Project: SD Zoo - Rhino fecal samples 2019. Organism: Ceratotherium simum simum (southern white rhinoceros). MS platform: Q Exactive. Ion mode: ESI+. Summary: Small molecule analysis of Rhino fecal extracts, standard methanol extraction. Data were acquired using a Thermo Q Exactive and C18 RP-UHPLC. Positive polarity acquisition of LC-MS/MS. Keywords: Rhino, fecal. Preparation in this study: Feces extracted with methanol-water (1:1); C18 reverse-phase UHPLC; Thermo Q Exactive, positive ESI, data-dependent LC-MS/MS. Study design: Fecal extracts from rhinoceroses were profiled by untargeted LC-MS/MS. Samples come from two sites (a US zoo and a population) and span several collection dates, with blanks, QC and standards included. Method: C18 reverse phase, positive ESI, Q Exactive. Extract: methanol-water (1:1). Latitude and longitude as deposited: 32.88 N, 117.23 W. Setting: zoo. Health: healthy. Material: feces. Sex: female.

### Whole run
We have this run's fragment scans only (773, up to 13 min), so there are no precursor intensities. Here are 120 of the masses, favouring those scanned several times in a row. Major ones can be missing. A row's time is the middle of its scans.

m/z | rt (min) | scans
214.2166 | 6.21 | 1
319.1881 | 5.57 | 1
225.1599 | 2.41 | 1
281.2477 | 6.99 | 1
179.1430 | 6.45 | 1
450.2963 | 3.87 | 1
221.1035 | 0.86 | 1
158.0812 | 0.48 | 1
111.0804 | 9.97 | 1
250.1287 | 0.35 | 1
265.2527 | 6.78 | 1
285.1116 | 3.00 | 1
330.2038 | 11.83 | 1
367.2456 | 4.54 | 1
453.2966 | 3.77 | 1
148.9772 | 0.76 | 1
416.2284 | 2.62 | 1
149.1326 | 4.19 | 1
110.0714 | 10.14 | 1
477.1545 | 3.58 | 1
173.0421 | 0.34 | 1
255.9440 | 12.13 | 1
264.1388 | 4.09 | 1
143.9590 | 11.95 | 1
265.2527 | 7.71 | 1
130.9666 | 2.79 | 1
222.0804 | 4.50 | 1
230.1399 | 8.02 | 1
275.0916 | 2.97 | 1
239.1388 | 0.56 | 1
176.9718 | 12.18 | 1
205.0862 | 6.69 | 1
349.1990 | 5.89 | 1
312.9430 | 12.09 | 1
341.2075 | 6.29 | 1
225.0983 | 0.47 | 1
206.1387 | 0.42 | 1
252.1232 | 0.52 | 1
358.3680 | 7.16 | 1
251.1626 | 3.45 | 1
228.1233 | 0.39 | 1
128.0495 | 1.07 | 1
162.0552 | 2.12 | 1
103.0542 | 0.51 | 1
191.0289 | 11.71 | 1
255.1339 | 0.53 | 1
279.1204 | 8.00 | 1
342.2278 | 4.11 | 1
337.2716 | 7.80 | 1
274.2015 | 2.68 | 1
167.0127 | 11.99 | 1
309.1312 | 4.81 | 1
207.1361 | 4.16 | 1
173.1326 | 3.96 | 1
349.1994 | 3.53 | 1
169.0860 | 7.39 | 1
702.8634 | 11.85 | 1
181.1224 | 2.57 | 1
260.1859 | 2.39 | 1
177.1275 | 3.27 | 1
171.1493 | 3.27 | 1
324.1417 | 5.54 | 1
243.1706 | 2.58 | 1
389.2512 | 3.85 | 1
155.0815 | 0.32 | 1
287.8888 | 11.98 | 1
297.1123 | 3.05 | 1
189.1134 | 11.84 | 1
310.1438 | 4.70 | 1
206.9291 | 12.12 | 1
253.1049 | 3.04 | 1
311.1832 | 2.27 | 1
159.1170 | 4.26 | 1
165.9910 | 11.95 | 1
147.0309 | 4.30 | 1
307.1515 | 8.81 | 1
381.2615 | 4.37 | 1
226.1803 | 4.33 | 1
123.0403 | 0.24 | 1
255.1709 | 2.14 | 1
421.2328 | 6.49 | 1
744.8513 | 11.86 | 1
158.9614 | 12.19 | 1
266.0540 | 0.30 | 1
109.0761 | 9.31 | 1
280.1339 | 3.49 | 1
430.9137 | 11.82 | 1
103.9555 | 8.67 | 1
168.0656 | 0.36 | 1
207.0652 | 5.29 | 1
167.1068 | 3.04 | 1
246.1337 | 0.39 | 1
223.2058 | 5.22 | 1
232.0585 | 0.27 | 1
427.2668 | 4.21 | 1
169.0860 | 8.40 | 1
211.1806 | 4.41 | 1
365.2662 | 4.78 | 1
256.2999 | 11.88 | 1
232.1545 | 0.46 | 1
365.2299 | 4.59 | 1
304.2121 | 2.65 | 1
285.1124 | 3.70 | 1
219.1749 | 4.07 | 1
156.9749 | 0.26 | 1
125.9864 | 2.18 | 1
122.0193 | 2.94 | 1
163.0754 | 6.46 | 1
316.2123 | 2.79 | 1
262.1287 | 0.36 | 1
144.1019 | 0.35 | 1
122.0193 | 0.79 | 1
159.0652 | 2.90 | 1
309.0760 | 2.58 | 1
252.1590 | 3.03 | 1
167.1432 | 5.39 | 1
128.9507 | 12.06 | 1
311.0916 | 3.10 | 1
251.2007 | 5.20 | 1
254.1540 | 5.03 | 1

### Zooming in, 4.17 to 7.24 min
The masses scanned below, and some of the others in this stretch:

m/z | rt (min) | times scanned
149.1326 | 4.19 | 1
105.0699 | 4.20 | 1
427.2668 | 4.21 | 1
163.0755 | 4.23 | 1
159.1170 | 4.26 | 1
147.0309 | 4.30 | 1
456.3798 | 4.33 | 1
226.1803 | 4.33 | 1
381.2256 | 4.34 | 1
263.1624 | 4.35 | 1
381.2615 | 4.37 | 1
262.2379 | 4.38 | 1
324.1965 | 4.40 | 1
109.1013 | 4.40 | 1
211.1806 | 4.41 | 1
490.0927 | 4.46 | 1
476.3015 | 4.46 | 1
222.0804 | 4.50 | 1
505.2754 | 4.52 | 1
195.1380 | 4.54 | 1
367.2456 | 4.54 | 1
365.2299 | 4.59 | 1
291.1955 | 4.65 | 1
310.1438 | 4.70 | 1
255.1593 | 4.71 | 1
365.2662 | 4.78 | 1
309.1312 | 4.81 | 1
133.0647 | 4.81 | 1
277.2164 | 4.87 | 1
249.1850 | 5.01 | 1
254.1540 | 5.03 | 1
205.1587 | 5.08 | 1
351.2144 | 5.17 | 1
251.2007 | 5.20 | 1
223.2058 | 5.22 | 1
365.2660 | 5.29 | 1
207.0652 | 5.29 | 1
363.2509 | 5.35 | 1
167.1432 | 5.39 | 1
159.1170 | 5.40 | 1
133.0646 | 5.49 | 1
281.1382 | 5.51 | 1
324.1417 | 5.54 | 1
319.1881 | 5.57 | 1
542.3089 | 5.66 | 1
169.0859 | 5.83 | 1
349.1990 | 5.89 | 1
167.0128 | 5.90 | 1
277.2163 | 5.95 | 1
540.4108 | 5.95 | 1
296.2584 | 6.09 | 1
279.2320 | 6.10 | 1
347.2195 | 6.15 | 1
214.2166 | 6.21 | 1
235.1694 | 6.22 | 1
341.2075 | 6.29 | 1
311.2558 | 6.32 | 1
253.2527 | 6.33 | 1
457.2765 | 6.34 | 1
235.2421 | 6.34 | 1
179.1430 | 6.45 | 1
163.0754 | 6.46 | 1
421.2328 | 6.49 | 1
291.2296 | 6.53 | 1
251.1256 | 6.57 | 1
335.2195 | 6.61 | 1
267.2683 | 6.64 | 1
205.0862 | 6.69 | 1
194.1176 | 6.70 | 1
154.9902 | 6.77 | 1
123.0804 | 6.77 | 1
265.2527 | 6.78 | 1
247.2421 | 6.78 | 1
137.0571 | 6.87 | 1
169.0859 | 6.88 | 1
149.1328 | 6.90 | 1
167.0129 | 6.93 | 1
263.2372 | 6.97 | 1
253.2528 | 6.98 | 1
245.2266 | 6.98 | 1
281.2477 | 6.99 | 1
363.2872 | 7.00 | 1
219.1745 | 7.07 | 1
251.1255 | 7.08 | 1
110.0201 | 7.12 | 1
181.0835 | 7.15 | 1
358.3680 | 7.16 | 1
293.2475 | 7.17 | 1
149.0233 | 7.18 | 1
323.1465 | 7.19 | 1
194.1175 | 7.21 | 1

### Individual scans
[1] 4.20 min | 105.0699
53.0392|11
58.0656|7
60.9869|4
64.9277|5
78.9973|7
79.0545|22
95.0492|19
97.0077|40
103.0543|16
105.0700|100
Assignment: The ion is C8H9+.

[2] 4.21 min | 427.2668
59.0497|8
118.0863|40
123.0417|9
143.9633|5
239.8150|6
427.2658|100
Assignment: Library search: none. No formula scored well. Fragments with one fitting formula: 118.0863 C5H12NO2+, 59.0497 C3H7O+.

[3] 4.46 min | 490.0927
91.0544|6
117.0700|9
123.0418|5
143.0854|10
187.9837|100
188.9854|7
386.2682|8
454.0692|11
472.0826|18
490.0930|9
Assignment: The ion is best explained as C19H17FN7O6S+.
Peaks: m/z 91.0544 C7H7+ | m/z 117.0700 C9H9+ | m/z 143.0854 C11H11+ | m/z 454.0692 C19H14N6O6S+• | m/z 472.0826 C19H15FN7O5S+ loss of H2O | m/z 490.0930 precursor

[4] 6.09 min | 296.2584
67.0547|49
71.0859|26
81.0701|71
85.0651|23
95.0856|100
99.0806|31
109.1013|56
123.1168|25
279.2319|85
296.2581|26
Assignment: The ion is C18H34NO2+.
Peaks: m/z 67.0547 C5H7+ | m/z 71.0859 C5H11+ | m/z 81.0701 C6H9+ | m/z 85.0651 C5H9O+ | m/z 95.0856 C7H11+ | m/z 99.0806 C6H11O+ | m/z 109.1013 C8H13+ | m/z 123.1168 C9H15+ | m/z 279.2319 C18H31O2+ loss of NH3 | m/z 296.2581 precursor

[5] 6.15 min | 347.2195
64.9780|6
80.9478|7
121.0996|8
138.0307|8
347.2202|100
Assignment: The ion is C19H32NaO4+. This ion alone may not settle the call.
Peaks: m/z 138.0307 C7H6O3+• | m/z 347.2202 precursor

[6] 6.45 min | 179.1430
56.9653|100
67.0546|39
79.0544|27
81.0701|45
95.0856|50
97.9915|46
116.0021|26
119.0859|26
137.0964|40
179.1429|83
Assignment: The ion is C12H19O+.
Peaks: m/z 67.0546 C5H7+ | m/z 79.0544 C6H7+ | m/z 81.0701 C6H9+ loss of C6H10O | m/z 95.0856 C7H11+ loss of C5H8O | m/z 119.0859 C9H11+ loss of C3H8O | m/z 137.0964 C9H13O+ loss of C3H6 | m/z 179.1429 precursor
Candidates for C12H18O [M+H]+, with the chance of each: 2-cyclohexylidenecyclohexan-1-one, O=C1CCCCC1=C1CCCCC1, p=39% | dodeca-2,4,6-trienal, CCCCCC=CC=CC=CC=O, p=5% | other, p=56%

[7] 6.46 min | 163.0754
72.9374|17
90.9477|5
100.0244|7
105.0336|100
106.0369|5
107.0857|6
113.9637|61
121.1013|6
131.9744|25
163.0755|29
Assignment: The ion is C10H11O2+.

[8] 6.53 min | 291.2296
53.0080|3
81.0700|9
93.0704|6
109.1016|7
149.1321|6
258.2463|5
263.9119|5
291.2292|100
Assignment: Likely formula C17H32O2 ([M+Na]+, ion C17H32NaO2+). This ion alone may not settle the call.
Peaks: m/z 81.0700 C6H9+ | m/z 93.0704 C7H9+ | m/z 109.1016 C8H13+ | m/z 149.1321 C11H17+ | m/z 291.2292 precursor

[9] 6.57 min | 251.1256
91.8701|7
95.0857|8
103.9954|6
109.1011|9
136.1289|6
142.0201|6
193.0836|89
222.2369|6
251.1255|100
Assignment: Best ion formula, uncertain: C12H20NaO4+.
Peaks: m/z 95.0857 C7H11+ | m/z 109.1011 C8H13+ | m/z 193.0836 C9H14NaO3+ loss of C3H6O | m/z 251.1255 precursor

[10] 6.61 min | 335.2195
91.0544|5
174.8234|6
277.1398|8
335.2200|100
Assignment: Best ion formula, uncertain: C18H32NaO4+. This scan alone may not settle the call.

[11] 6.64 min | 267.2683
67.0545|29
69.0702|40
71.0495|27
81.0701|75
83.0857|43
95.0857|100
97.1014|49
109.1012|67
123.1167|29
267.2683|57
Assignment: Tentatively the lipid FOH 18:2 (C18H34O, [M+H]+).
Peaks: m/z 67.0545 C5H7+ | m/z 69.0702 C5H9+ | m/z 71.0495 C4H7O+ | m/z 81.0701 C6H9+ | m/z 83.0857 C6H11+ | m/z 95.0857 C7H11+ | m/z 97.1014 C7H13+ | m/z 109.1012 C8H13+ | m/z 123.1167 C9H15+ | m/z 267.2683 precursor

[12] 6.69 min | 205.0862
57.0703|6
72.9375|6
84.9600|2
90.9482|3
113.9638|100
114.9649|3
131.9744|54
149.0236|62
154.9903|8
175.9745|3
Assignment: The ion is C12H13O3+. This scan alone may not settle the call. Much of the strong signal is not assigned to this ion.

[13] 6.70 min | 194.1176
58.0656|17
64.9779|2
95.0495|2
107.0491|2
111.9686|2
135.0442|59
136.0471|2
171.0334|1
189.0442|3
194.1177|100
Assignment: [M]+ of C11H16NO2; best candidate, uncertain: (4-carboxyphenyl)methyl-trimethylazanium, C[N+](C)(C)Cc1ccc(C(=O)O)cc1.
Peaks: m/z 58.0656 C3H8N+ | m/z 135.0442 C8H7O2+ loss of C3H9N | m/z 194.1177 precursor
Candidates for C11H16NO2 [M]+, with the chance of each: (4-carboxyphenyl)methyl-trimethylazanium, C[N+](C)(C)Cc1ccc(C(=O)O)cc1, p=57% | (3-carboxyphenyl)methyl-trimethylazanium, C[N+](C)(C)Cc1cccc(C(=O)O)c1, p=6% | other, p=37%

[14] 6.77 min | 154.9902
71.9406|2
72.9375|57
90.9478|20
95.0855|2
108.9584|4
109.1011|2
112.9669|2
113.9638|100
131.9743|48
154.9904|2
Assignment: Reads as inorganic or metal-containing ion.

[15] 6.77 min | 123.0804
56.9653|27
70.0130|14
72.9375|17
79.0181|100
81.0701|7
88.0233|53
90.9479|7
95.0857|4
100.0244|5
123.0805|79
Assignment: Likely formula C8H10O ([M+H]+, ion C8H11O+).

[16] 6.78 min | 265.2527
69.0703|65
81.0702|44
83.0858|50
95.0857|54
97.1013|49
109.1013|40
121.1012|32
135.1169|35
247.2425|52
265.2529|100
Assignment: FA 18:1, C18H34O2, [M+H-H2O]+ (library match). Double-bond position and branching are not determined. Compound class: fatty acid.
Peaks: m/z 69.0703 C5H9+ | m/z 81.0702 C6H9+ | m/z 83.0858 C6H11+ | m/z 95.0857 C7H11+ | m/z 97.1013 C7H13+ | m/z 109.1013 C8H13+ | m/z 121.1012 C9H13+ | m/z 135.1169 C10H15+ | m/z 247.2425 C18H31+ loss of H2O | m/z 265.2529 precursor

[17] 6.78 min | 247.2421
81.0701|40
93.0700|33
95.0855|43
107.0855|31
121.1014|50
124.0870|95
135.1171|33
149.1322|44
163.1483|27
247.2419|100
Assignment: Elutes with scan 16, and the two masses fit one molecule, C18H34O2, as [M+H-H2O]+ there and [M+H-2H2O]+ here. So this ion is probably C18H31+.
Peaks: m/z 81.0701 C6H9+ | m/z 93.0700 C7H9+ | m/z 95.0855 C7H11+ | m/z 107.0855 C8H11+ | m/z 121.1014 C9H13+ | m/z 135.1171 C10H15+ | m/z 149.1322 C11H17+ loss of C7H14 | m/z 163.1483 C12H19+ loss of C6H12 | m/z 247.2419 precursor
Candidates, with the chance of each: octadeca-7,9,12-trien-6-ol, CCCCCC=CCC=CC=CC(O)CCCCC as [M+H-H2O]+, p=16% | octadeca-9,12,15-trien-8-ol, CCC=CCC=CCC=CC(O)CCCCCCC as [M+H-H2O]+, p=8% | octadeca-3,6,9,12-tetraene, CCC=CCC=CCC=CCC=CCCCCC as [M+H]+, p=6% | other, p=70%

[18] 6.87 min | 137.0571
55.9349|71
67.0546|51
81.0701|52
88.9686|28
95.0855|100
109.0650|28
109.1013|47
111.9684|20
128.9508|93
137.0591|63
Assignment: Best ion formula, uncertain: C6H10NaO2+. May be an in-source fragment.

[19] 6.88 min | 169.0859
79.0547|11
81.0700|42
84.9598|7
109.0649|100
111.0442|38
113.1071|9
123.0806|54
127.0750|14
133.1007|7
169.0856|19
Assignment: Likely formula C9H12O3 ([M+H]+, ion C9H13O3+).
Peaks: m/z 79.0547 C6H7+ loss of C3H6O3 | m/z 81.0700 C6H9+ loss of C3H4O3 | m/z 109.0649 C7H9O+ loss of C2H4O2 | m/z 111.0442 C6H7O2+ loss of C3H6O | m/z 123.0806 C8H11O+ loss of CH2O2 | m/z 127.0750 C7H11O2+ loss of C2H2O | m/z 169.0856 precursor
Candidates for C9H12O3 [M+H]+, with the chance of each: 3-methyl-2-(3-oxobutyl)-2H-furan-5-one, CC(=O)CCC1OC(=O)C=C1C, p=18% | 3,5-dimethyl-5-(2-oxopropyl)furan-2-one, CC(=O)CC1(C)C=C(C)C(=O)O1, p=14% | CC(=O)CCC1=C(C)COC1=O (in silico), p=7% | CC(=O)CC1OC(=O)C(C)=C1C (in silico), p=3% | other, p=58%

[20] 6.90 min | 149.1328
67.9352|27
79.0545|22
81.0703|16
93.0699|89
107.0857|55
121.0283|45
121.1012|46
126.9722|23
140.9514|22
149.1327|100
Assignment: The ion is C11H17+.
Peaks: m/z 79.0545 C6H7+ loss of C5H10 | m/z 81.0703 C6H9+ loss of C5H8 | m/z 93.0699 C7H9+ loss of C4H8 | m/z 107.0857 C8H11+ loss of C3H6 | m/z 121.1012 C9H13+ loss of C2H4 | m/z 149.1327 precursor

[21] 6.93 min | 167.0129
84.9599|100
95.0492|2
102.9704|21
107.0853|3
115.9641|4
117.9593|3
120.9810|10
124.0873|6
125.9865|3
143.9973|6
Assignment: Reads as inorganic or metal-containing ion.

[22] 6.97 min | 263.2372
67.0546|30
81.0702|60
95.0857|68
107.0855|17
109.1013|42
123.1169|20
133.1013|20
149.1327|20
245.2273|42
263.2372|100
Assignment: The ion is C18H31O+. Likely class: Fatty Acyls.
Peaks: m/z 67.0546 C5H7+ | m/z 81.0702 C6H9+ | m/z 95.0857 C7H11+ | m/z 107.0855 C8H11+ | m/z 109.1013 C8H13+ | m/z 123.1169 C9H15+ | m/z 133.1013 C10H13+ | m/z 149.1327 C11H17+ | m/z 245.2273 C18H29+ loss of H2O | m/z 263.2372 precursor

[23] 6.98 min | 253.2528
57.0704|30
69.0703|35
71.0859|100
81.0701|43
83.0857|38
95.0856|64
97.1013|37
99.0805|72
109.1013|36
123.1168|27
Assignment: The ion is C17H33O+.
Peaks: m/z 57.0704 C4H9+ | m/z 69.0703 C5H9+ | m/z 71.0859 C5H11+ | m/z 81.0701 C6H9+ | m/z 83.0857 C6H11+ | m/z 95.0856 C7H11+ | m/z 97.1013 C7H13+ | m/z 99.0805 C6H11O+ | m/z 109.1013 C8H13+ | m/z 123.1168 C9H15+

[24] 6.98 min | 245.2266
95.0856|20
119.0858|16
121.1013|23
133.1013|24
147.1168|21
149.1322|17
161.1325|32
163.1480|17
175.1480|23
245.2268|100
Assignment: The ion is C18H29+.
Peaks: m/z 95.0856 C7H11+ | m/z 119.0858 C9H11+ | m/z 121.1013 C9H13+ | m/z 133.1013 C10H13+ | m/z 147.1168 C11H15+ loss of C7H14 | m/z 149.1322 C11H17+ loss of C7H12 | m/z 161.1325 C12H17+ loss of C6H12 | m/z 163.1480 C12H19+ loss of C6H10 | m/z 175.1480 C13H19+ loss of C5H10 | m/z 245.2268 precursor

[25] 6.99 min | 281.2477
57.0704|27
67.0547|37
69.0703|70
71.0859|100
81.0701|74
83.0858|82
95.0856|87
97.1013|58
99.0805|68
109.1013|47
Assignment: The ion is C18H33O2+. Likely class: Fatty Acyls.
Peaks: m/z 57.0704 C4H9+ | m/z 67.0547 C5H7+ | m/z 69.0703 C5H9+ | m/z 71.0859 C5H11+ | m/z 81.0701 C6H9+ | m/z 83.0858 C6H11+ | m/z 95.0856 C7H11+ | m/z 97.1013 C7H13+ | m/z 99.0805 C6H11O+ | m/z 109.1013 C8H13+

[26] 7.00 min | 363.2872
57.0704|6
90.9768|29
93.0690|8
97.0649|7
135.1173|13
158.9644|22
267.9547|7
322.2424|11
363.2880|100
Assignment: Best ion formula, uncertain: C21H40NaO3+. This ion alone may not settle the call.

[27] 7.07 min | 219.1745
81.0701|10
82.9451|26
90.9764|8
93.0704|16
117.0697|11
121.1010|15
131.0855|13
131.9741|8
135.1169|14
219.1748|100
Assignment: The ion is C15H23O+.
Peaks: m/z 81.0701 C6H9+ | m/z 93.0704 C7H9+ | m/z 117.0697 C9H9+ | m/z 121.1010 C9H13+ loss of C6H10O | m/z 131.0855 C10H11+ loss of C5H12O | m/z 135.1169 C10H15+ loss of C5H8O | m/z 219.1748 precursor
Candidates for C15H22O [M+H]+, with the chance of each: Turmerone, CC(C)=CC(=O)CC(C)C1=CCC(C)=CC1, p=22% | 1-(2,6,6-trimethylcyclohexen-1-yl)hexa-1,5-dien-3-one, C=CCC(=O)C=CC1=C(C)CCCC1(C)C, p=6% | C=C(C)C1C2C(C)CCC2C2(C)C(=O)CC12, p=5% | other, p=67%

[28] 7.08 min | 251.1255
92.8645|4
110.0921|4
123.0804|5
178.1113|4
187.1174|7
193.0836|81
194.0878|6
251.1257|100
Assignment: Best ion formula, uncertain: C12H20NaO4+.
Peaks: m/z 123.0804 C8H11O+ | m/z 193.0836 C9H14NaO3+ loss of C3H6O | m/z 251.1257 precursor

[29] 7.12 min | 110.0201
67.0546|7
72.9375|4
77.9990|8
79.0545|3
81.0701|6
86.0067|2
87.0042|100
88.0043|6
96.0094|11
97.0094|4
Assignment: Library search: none. No formula scored well.

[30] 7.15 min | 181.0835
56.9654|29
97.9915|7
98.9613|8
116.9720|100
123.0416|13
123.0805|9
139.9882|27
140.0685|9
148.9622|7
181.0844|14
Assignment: Best ion formula, uncertain: C8H14NaO3+. This spectrum alone may not be enough to confirm it. Much of the strong signal is not assigned to this ion.

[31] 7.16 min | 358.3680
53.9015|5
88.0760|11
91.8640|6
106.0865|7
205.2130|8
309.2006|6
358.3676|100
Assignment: Best ion formula, uncertain: C22H48NO2+.

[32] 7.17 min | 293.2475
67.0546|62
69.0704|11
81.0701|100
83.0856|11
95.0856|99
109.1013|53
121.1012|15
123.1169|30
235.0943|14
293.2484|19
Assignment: Tentatively the lipid FA 18:3 methyl ester (C19H32O2, [M+H]+).
Peaks: m/z 67.0546 C5H7+ | m/z 69.0704 C5H9+ | m/z 81.0701 C6H9+ | m/z 83.0856 C6H11+ | m/z 95.0856 C7H11+ | m/z 109.1013 C8H13+ | m/z 121.1012 C9H13+ | m/z 123.1169 C9H15+ | m/z 293.2484 precursor

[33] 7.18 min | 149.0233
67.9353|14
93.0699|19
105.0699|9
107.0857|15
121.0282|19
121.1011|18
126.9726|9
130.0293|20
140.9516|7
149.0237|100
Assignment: Best ion formula, uncertain: C8H5O3+.

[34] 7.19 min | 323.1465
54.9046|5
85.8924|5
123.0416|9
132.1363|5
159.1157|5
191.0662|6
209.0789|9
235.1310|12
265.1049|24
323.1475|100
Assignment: Likely formula C15H24O6 ([M+Na]+, ion C15H24NaO6+).
Peaks: m/z 123.0416 C5H8NaO2+ | m/z 209.0789 C9H14NaO4+ | m/z 235.1310 C12H20NaO3+ loss of C3H4O3 | m/z 265.1049 C12H18NaO5+ loss of C3H6O | m/z 323.1475 precursor
Candidates for C15H24O6 [M+Na]+, with the chance of each: C=CCOC1C(C2COC(C)(C)O2)OC2OC(C)(C)OC21, p=6% | C=CCC1(O)C(C2COC(C)(C)O2)OC2OC(C)(C)OC21, p=6% | C=CC1(O)C2OC(C)(C)OC2OC1(C)C1COC(C)(C)O1, p=3% | other, p=85%

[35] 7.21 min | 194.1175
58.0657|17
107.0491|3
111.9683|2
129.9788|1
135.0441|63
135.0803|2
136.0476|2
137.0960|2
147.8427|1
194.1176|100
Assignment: [M]+ of C11H16NO2; best candidate, uncertain: (4-carboxyphenyl)methyl-trimethylazanium, C[N+](C)(C)Cc1ccc(C(=O)O)cc1.
Peaks: m/z 58.0657 C3H8N+ | m/z 107.0491 C7H7O+ loss of C4H9NO | m/z 135.0441 C8H7O2+ loss of C3H9N | m/z 194.1176 precursor
Candidates for C11H16NO2 [M]+, with the chance of each: (4-carboxyphenyl)methyl-trimethylazanium, C[N+](C)(C)Cc1ccc(C(=O)O)cc1, p=58% | (3-carboxyphenyl)methyl-trimethylazanium, C[N+](C)(C)Cc1cccc(C(=O)O)c1, p=6% | other, p=36%

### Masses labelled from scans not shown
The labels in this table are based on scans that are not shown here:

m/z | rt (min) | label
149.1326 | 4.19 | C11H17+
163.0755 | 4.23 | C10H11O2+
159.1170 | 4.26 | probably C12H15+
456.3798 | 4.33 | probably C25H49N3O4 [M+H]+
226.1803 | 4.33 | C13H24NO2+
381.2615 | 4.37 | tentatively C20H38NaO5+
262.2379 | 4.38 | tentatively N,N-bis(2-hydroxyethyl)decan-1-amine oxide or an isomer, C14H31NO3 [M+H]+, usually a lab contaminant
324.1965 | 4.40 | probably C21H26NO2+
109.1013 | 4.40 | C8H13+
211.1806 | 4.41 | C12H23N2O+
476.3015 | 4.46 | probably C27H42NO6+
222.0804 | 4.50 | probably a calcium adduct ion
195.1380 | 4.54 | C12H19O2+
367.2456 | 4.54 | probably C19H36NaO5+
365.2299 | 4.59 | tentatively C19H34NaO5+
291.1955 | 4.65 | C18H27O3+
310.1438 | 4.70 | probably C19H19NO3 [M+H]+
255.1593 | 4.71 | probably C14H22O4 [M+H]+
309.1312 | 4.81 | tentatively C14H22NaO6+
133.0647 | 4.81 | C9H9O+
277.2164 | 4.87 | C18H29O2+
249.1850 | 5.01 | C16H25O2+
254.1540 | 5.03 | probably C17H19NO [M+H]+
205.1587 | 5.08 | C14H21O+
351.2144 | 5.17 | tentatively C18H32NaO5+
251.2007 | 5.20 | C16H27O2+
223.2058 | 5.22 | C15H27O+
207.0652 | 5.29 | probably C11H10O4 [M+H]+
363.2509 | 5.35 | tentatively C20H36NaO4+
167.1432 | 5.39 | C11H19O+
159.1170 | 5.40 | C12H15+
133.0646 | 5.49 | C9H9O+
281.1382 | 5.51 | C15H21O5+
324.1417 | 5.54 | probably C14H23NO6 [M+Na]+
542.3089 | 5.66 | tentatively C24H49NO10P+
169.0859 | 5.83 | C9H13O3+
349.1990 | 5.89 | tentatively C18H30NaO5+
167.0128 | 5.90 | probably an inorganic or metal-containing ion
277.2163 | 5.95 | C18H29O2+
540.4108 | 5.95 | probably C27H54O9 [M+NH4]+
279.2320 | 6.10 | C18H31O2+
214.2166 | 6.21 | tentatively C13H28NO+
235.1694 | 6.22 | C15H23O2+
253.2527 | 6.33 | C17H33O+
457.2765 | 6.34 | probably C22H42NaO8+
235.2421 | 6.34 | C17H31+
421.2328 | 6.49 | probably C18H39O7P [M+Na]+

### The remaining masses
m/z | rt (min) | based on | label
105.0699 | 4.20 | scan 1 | probably C8H9+
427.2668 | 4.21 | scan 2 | unknown
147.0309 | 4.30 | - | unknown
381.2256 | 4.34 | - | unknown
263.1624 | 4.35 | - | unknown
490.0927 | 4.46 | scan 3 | C19H17FN7O6S+
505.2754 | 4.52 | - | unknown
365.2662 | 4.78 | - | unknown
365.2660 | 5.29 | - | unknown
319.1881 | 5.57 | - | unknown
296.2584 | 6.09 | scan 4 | C18H34NO2+
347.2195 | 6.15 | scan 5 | probably C19H32NaO4+
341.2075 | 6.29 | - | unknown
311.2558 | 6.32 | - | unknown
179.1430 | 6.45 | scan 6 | C12H19O+
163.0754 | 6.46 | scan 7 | probably C10H11O2+
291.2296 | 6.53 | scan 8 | probably C17H32O2 [M+Na]+
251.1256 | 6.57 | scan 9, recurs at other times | tentatively C12H20NaO4+ (perhaps background, or a peak's tail)
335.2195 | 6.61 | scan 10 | tentatively C18H32NaO4+
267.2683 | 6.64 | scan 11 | tentatively FOH 18:2, C18H34O [M+H]+
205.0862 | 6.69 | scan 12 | probably C12H13O3+ (the spectrum may be mixed)
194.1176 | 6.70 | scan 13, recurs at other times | tentatively (4-carboxyphenyl)methyl-trimethylazanium, C11H16NO2 [M]+, usually a lab contaminant (perhaps background, or a peak's tail)
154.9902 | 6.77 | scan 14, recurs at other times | probably an inorganic or metal-containing ion (perhaps background, or a peak's tail)
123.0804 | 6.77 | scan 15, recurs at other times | probably C8H10O [M+H]+ (perhaps background, or a peak's tail)
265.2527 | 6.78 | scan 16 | putatively FA 18:1, C18H34O2 [M+H-H2O]+
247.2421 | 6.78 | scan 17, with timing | probably [M+H-2H2O]+ of the molecule that gives 265.2527 (putatively FA 18:1)
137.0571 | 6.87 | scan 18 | tentatively C6H10NaO2+
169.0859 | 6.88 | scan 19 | probably C9H12O3 [M+H]+
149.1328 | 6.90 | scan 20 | C11H17+
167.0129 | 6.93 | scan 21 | probably an inorganic or metal-containing ion
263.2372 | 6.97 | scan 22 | C18H31O+
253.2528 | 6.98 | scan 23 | C17H33O+
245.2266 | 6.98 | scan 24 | C18H29+
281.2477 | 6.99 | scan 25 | C18H33O2+
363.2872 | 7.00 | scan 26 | tentatively C21H40NaO3+
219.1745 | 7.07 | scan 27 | C15H23O+
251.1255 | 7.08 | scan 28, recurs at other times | tentatively C12H20NaO4+ (perhaps background, or a peak's tail)
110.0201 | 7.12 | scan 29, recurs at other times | unknown (perhaps background, or a peak's tail)
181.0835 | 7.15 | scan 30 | tentatively C8H14NaO3+ (the spectrum may be mixed)
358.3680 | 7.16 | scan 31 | tentatively C22H48NO2+
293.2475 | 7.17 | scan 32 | tentatively FA 18:3 methyl ester, C19H32O2 [M+H]+
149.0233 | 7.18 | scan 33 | tentatively C8H5O3+
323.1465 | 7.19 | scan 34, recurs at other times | probably C15H24O6 [M+Na]+ (perhaps background, or a peak's tail)
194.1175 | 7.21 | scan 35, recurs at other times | tentatively (4-carboxyphenyl)methyl-trimethylazanium, C11H16NO2 [M]+, usually a lab contaminant (perhaps background, or a peak's tail)

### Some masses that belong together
- At 6.78 min, 2 masses probably come from one molecule, putatively FA 18:1 (C18H34O2): 265.2527 [M+H-H2O]+ and 247.2421 [M+H-2H2O]+.